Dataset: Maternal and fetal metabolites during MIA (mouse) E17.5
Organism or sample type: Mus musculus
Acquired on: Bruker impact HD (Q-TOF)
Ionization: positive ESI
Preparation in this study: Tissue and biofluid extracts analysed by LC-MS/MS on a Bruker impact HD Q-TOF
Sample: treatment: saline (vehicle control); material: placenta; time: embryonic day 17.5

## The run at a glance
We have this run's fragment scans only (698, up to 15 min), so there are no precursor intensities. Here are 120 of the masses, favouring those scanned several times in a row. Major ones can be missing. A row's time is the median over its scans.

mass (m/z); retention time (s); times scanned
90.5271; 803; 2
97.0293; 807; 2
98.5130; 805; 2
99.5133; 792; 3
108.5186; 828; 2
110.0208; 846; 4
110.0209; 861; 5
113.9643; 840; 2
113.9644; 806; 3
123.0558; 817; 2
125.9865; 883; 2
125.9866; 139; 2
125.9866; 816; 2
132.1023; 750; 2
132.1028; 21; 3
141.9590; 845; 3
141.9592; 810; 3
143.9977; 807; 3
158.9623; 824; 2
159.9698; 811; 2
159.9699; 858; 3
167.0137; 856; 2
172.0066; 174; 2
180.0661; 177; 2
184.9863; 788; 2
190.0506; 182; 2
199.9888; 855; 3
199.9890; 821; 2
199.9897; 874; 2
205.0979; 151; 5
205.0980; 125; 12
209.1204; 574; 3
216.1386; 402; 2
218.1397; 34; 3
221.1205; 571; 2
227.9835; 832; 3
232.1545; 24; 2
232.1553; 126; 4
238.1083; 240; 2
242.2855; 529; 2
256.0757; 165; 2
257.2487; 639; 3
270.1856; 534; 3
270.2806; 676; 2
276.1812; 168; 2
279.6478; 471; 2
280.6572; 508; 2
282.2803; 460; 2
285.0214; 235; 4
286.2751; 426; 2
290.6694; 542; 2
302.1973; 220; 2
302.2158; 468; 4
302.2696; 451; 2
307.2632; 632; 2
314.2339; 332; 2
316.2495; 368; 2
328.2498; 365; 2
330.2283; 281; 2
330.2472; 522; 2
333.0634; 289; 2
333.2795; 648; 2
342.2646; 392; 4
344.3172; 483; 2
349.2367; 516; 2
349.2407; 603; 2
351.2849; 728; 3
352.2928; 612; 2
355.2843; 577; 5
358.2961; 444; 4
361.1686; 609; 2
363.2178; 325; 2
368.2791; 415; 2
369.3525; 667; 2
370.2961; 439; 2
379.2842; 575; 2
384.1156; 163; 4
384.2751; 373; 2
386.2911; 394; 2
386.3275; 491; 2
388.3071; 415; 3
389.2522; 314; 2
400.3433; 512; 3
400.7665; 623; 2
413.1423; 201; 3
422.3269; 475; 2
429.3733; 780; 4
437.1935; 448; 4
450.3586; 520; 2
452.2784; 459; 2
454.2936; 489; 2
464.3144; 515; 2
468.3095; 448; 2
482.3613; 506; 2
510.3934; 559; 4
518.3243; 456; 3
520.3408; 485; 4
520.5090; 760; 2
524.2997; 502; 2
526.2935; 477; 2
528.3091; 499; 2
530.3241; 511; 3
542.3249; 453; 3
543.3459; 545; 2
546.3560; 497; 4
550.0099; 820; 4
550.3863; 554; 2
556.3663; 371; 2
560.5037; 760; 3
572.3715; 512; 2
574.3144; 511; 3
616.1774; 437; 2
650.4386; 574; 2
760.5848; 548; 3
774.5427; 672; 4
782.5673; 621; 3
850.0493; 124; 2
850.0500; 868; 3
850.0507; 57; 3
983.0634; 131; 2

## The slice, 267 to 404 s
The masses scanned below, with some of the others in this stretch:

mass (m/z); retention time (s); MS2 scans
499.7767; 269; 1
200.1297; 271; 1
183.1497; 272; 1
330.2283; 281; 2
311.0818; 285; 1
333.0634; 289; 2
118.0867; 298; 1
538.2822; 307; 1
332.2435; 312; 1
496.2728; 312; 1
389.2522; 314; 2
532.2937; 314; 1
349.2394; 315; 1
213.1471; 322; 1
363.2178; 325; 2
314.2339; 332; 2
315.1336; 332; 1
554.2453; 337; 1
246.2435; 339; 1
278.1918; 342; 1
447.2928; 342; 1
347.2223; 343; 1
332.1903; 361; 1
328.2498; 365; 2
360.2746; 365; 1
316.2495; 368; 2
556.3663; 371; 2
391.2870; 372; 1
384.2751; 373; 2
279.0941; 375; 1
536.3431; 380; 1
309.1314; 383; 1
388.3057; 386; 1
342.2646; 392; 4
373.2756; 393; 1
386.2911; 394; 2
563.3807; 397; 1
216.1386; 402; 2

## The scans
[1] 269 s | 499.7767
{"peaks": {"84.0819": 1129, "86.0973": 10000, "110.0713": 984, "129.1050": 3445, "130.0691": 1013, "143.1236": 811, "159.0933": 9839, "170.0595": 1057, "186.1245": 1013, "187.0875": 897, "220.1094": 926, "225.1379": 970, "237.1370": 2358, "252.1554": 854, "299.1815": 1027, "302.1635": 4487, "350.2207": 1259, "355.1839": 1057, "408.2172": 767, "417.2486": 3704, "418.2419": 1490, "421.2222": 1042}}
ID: By mass alone: 110.0713 C5H8N3+, 86.0973 C5H12N+.

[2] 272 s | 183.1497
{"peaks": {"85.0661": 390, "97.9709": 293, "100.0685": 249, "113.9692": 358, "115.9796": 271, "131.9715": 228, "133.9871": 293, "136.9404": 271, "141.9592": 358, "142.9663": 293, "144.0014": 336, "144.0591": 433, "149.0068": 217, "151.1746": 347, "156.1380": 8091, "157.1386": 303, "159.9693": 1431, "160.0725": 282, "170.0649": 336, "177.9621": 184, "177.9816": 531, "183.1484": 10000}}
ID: C10H19N2O+; most likely C10H18N2O as [M+H]+. No structure assigned. This scan alone may not settle the call.
Peak formulas, by exact mass: 85.0661: C5H9O+ (loss of C5H10N2); 156.1380: C9H18NO+ (loss of HCN); 183.1484: C10H19N2O+ precursor

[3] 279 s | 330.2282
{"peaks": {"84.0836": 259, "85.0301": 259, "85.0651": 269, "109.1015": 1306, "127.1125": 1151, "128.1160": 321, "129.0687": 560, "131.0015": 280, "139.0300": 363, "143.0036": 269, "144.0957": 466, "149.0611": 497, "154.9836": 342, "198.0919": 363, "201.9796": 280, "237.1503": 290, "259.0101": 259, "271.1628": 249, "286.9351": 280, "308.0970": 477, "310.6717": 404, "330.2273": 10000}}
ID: C17H32NO5+; most likely C17H31NO5 as [M+H]+. No structure assigned.

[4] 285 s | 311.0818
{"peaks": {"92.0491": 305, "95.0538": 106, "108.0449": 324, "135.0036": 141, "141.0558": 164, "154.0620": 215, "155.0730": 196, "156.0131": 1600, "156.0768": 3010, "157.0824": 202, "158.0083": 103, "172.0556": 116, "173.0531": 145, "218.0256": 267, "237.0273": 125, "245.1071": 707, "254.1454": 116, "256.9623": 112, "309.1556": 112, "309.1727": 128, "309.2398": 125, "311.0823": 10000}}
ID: Likely Sulfadimethoxine, COc1cc(NS(=O)(=O)c2ccc(N)cc2)nc(OC)n1 or a close isomer (C12H14N4O4S, [M+H]+). This scan alone may not settle the call.
Candidates for C12H14N4O4S [M+H]+, with the chance of each: Sulfadimethoxine, COc1cc(NS(=O)(=O)c2ccc(N)cc2)nc(OC)n1 (45%); Sulfadoxine, COc1ncnc(NS(=O)(=O)c2ccc(N)cc2)c1OC (15%); sulphamoprine, COc1cc(OC)nc(NS(=O)(=O)c2ccc(N)cc2)n1 (12%); other (28%)
Peak formulas, by exact mass: 92.0491: C6H6N+; 108.0449: C6H6NO+; 141.0558: C7H9O3+ (loss of C5H6N4OS); 154.0620: C6H8N3O2+ (loss of C6H7NO2S); 156.0768: C6H10N3O2+ (loss of C6H5NO2S); 311.0823: C12H15N4O4S+ precursor

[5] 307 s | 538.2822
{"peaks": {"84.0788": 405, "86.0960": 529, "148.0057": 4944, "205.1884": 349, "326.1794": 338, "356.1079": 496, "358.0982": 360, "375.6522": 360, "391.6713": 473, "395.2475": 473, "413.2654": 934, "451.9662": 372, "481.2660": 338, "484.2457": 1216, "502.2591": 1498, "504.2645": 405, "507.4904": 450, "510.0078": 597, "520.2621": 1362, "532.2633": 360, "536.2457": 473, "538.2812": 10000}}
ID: Ion formula C26H45NNaO7S+; adduct and structure open.

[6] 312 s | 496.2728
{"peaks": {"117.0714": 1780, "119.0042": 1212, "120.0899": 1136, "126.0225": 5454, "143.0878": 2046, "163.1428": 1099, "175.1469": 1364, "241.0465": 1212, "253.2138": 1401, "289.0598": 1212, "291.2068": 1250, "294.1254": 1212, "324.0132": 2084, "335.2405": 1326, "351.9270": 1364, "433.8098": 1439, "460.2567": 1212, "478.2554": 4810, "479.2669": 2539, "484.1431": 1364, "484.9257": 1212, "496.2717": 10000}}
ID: Ion formula C26H42NO6S+; adduct and structure open. This scan alone may not settle the call.

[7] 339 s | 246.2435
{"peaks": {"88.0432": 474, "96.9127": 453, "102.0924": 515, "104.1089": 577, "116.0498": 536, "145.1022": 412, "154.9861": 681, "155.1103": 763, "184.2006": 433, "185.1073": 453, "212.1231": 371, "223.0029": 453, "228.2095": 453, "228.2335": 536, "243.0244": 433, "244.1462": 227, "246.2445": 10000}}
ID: Best ion formula, uncertain: C14H32NO2+.

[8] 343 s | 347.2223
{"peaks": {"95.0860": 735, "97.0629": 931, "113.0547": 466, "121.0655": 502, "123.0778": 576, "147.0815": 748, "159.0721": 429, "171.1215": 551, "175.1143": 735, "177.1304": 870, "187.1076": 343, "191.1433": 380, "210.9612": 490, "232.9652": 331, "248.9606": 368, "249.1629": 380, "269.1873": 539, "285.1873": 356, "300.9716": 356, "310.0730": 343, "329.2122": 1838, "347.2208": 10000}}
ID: Neutral losses: H2O to 329.2122. By mass alone: 121.0655 C8H9O+, 95.0860 C7H11+.

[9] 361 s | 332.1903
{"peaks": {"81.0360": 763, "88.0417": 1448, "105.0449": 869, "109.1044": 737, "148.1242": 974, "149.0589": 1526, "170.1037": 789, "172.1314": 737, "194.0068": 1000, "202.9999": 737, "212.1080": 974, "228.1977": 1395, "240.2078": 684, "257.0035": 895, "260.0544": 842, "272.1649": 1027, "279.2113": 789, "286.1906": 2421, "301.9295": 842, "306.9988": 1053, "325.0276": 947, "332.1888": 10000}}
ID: By mass alone: 105.0449 C6H5N2+.

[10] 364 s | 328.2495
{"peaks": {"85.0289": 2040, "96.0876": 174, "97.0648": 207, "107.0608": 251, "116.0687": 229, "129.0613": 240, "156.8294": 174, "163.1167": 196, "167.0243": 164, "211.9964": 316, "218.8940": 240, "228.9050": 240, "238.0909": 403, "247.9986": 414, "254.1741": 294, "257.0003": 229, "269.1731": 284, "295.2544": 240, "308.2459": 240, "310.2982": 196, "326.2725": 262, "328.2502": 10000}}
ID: Best ion formula, uncertain: C18H34NO4+.

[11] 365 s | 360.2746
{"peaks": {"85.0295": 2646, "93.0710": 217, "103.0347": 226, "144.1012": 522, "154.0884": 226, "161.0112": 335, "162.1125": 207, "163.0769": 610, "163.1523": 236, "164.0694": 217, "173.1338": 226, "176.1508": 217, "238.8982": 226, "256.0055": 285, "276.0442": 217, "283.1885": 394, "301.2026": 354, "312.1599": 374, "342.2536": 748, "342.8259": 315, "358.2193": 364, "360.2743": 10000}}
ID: Level 3: CAR 12:0;O | C19H37NO5 | [M+H]+. Only the carbons, unsaturation and extra oxygens of the chain are known.
Peak formulas, by exact mass: 85.0295: C4H5O2+; 93.0710: C7H9+; 162.1125: C7H16NO3+ (loss of C12H22O2); 163.0769: C10H11O2+; 173.1338: C13H17+; 301.2026: C16H29O5+ (loss of C3H9N); 360.2743: C19H38NO5+ precursor

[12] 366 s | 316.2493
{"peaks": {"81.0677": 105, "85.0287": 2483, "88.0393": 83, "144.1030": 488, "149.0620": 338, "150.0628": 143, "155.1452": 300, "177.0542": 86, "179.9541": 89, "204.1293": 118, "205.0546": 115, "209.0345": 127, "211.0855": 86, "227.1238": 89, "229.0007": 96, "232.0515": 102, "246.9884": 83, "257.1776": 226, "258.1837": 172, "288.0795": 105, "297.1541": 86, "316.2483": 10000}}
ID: CAR 10:0, C17H33NO4, [M+H]+; acylcarnitine by its class-specific fragments.
Peak formulas, by exact mass: 85.0287: C4H5O2+; 144.1030: C7H14NO2+ (loss of C10H20O2); 316.2483: C17H34NO4+ precursor

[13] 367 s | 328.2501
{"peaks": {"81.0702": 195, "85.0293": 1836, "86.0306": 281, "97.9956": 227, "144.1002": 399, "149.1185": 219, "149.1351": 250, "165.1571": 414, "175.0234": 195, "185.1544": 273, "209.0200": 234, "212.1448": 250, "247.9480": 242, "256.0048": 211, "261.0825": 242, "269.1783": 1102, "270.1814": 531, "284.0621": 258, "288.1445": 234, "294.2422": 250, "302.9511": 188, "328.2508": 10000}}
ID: By mass alone: 149.1185 C7H17O3+, 85.0293 C4H5O2+, 81.0702 C6H9+.

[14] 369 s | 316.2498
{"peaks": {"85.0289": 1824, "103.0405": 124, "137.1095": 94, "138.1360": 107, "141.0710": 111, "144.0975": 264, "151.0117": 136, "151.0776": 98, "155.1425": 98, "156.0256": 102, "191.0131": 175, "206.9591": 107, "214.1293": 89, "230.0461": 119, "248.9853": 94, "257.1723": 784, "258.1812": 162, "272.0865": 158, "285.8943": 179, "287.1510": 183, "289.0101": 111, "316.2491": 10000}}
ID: Best ion formula, uncertain: C17H34NO4+. This scan alone may not settle the call.
Peak formulas, by exact mass: 85.0289: C4H5O2+; 141.0710: C11H9+; 316.2491: C17H34NO4+ precursor

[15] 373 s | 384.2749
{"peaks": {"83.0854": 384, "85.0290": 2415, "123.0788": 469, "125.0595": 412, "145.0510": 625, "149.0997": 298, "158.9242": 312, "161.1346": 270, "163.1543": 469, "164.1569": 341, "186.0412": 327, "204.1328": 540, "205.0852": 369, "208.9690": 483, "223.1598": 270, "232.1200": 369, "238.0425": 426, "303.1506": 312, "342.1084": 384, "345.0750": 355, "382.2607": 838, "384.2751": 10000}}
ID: Best ion formula, uncertain: C21H38NO5+.

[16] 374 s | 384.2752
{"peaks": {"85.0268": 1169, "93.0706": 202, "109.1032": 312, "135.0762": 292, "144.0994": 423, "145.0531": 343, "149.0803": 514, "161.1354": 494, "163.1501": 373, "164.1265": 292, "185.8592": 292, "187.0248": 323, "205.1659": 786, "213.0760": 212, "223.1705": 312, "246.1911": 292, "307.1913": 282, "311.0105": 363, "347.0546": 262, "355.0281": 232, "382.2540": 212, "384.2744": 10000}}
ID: Best ion formula, uncertain: C21H38NO5+.

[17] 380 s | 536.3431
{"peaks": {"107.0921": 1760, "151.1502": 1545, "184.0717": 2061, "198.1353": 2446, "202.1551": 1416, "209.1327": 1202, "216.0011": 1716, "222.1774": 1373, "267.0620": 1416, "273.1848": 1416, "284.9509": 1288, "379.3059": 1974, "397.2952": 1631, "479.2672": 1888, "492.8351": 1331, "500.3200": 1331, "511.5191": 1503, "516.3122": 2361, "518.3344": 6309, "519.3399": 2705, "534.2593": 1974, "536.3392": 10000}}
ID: Neutral losses: H2O to 518.3344.

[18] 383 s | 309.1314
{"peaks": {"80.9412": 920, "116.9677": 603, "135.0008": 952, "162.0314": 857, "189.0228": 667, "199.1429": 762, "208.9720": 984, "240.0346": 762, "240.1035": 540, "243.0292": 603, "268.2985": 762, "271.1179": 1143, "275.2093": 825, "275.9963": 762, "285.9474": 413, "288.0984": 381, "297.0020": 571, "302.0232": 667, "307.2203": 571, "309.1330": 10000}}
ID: Best ion formula, uncertain: C14H22NaO6+. This ion alone may not settle the call.

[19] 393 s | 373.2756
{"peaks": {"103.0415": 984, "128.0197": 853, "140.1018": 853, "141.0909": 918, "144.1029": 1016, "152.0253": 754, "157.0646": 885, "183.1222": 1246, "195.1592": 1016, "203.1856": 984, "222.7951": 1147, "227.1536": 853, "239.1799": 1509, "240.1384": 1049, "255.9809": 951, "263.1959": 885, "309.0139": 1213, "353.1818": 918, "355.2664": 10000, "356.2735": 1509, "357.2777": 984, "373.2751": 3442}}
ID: Best ion formula, uncertain: C24H37O3+.

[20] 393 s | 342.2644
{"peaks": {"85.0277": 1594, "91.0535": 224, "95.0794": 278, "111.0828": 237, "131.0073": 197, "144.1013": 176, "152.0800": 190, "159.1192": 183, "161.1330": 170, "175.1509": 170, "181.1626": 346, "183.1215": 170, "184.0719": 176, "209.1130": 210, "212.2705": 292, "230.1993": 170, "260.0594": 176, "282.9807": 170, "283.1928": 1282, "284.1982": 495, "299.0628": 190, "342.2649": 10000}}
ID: Level 3: CAR 12:1 | C19H35NO4 | [M+H]+.
Peak formulas, by exact mass: 85.0277: C4H5O2+; 161.1330: C12H17+; 342.2649: C19H36NO4+ precursor

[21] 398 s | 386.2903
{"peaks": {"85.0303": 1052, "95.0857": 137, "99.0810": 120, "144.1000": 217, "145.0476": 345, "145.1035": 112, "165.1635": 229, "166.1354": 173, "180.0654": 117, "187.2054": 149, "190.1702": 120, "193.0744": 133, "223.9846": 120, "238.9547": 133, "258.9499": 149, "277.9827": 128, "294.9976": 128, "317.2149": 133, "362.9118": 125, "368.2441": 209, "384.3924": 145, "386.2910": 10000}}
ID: Best ion formula, uncertain: C21H40NO5+. The call may need more than this one scan.

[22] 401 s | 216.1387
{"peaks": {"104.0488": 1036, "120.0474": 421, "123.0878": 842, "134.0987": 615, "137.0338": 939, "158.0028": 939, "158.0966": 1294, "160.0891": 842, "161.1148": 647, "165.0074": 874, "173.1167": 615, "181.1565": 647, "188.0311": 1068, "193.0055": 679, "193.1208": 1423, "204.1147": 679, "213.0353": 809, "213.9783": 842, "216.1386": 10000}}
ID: Best ion formula, uncertain: C14H18NO+.

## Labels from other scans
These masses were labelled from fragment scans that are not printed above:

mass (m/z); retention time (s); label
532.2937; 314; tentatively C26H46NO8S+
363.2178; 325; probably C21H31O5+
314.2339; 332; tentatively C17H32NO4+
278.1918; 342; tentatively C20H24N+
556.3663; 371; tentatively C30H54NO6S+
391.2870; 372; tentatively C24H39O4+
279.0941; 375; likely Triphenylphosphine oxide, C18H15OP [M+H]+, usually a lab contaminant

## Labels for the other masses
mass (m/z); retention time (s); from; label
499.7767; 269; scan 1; unassigned
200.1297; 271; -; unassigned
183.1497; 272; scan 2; probably C10H18N2O [M+H]+
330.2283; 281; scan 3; probably C17H31NO5 [M+H]+
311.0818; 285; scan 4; likely Sulfadimethoxine or an isomer, C12H14N4O4S [M+H]+, often an added standard
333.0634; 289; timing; probably [M+Na]+ of the molecule that gives 311.0818 (likely Sulfadimethoxine or an isomer), often an added standard
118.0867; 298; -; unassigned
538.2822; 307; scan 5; probably C26H45NNaO7S+
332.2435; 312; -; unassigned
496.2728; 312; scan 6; probably C26H42NO6S+
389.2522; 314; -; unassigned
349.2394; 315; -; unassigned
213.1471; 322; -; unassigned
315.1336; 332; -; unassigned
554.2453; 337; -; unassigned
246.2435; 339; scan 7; tentatively C14H32NO2+
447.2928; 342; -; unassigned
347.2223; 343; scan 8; unassigned
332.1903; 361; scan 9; unassigned
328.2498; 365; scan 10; tentatively C18H34NO4+
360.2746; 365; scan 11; CAR 12:0;O, C19H37NO5 [M+H]+
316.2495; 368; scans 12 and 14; CAR 10:0, C17H33NO4 [M+H]+
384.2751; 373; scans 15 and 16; tentatively C21H38NO5+
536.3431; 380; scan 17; unassigned
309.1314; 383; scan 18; tentatively C14H22NaO6+
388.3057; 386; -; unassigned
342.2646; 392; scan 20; CAR 12:1, C19H35NO4 [M+H]+
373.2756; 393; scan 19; tentatively C24H37O3+
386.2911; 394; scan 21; tentatively C21H40NO5+
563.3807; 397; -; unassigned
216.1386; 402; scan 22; tentatively C14H18NO+

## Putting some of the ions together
- At 285 s, 2 masses probably come from one molecule, likely Sulfadimethoxine or an isomer (C12H14N4O4S), often an added standard: 311.0818 [M+H]+ and 333.0634 [M+Na]+.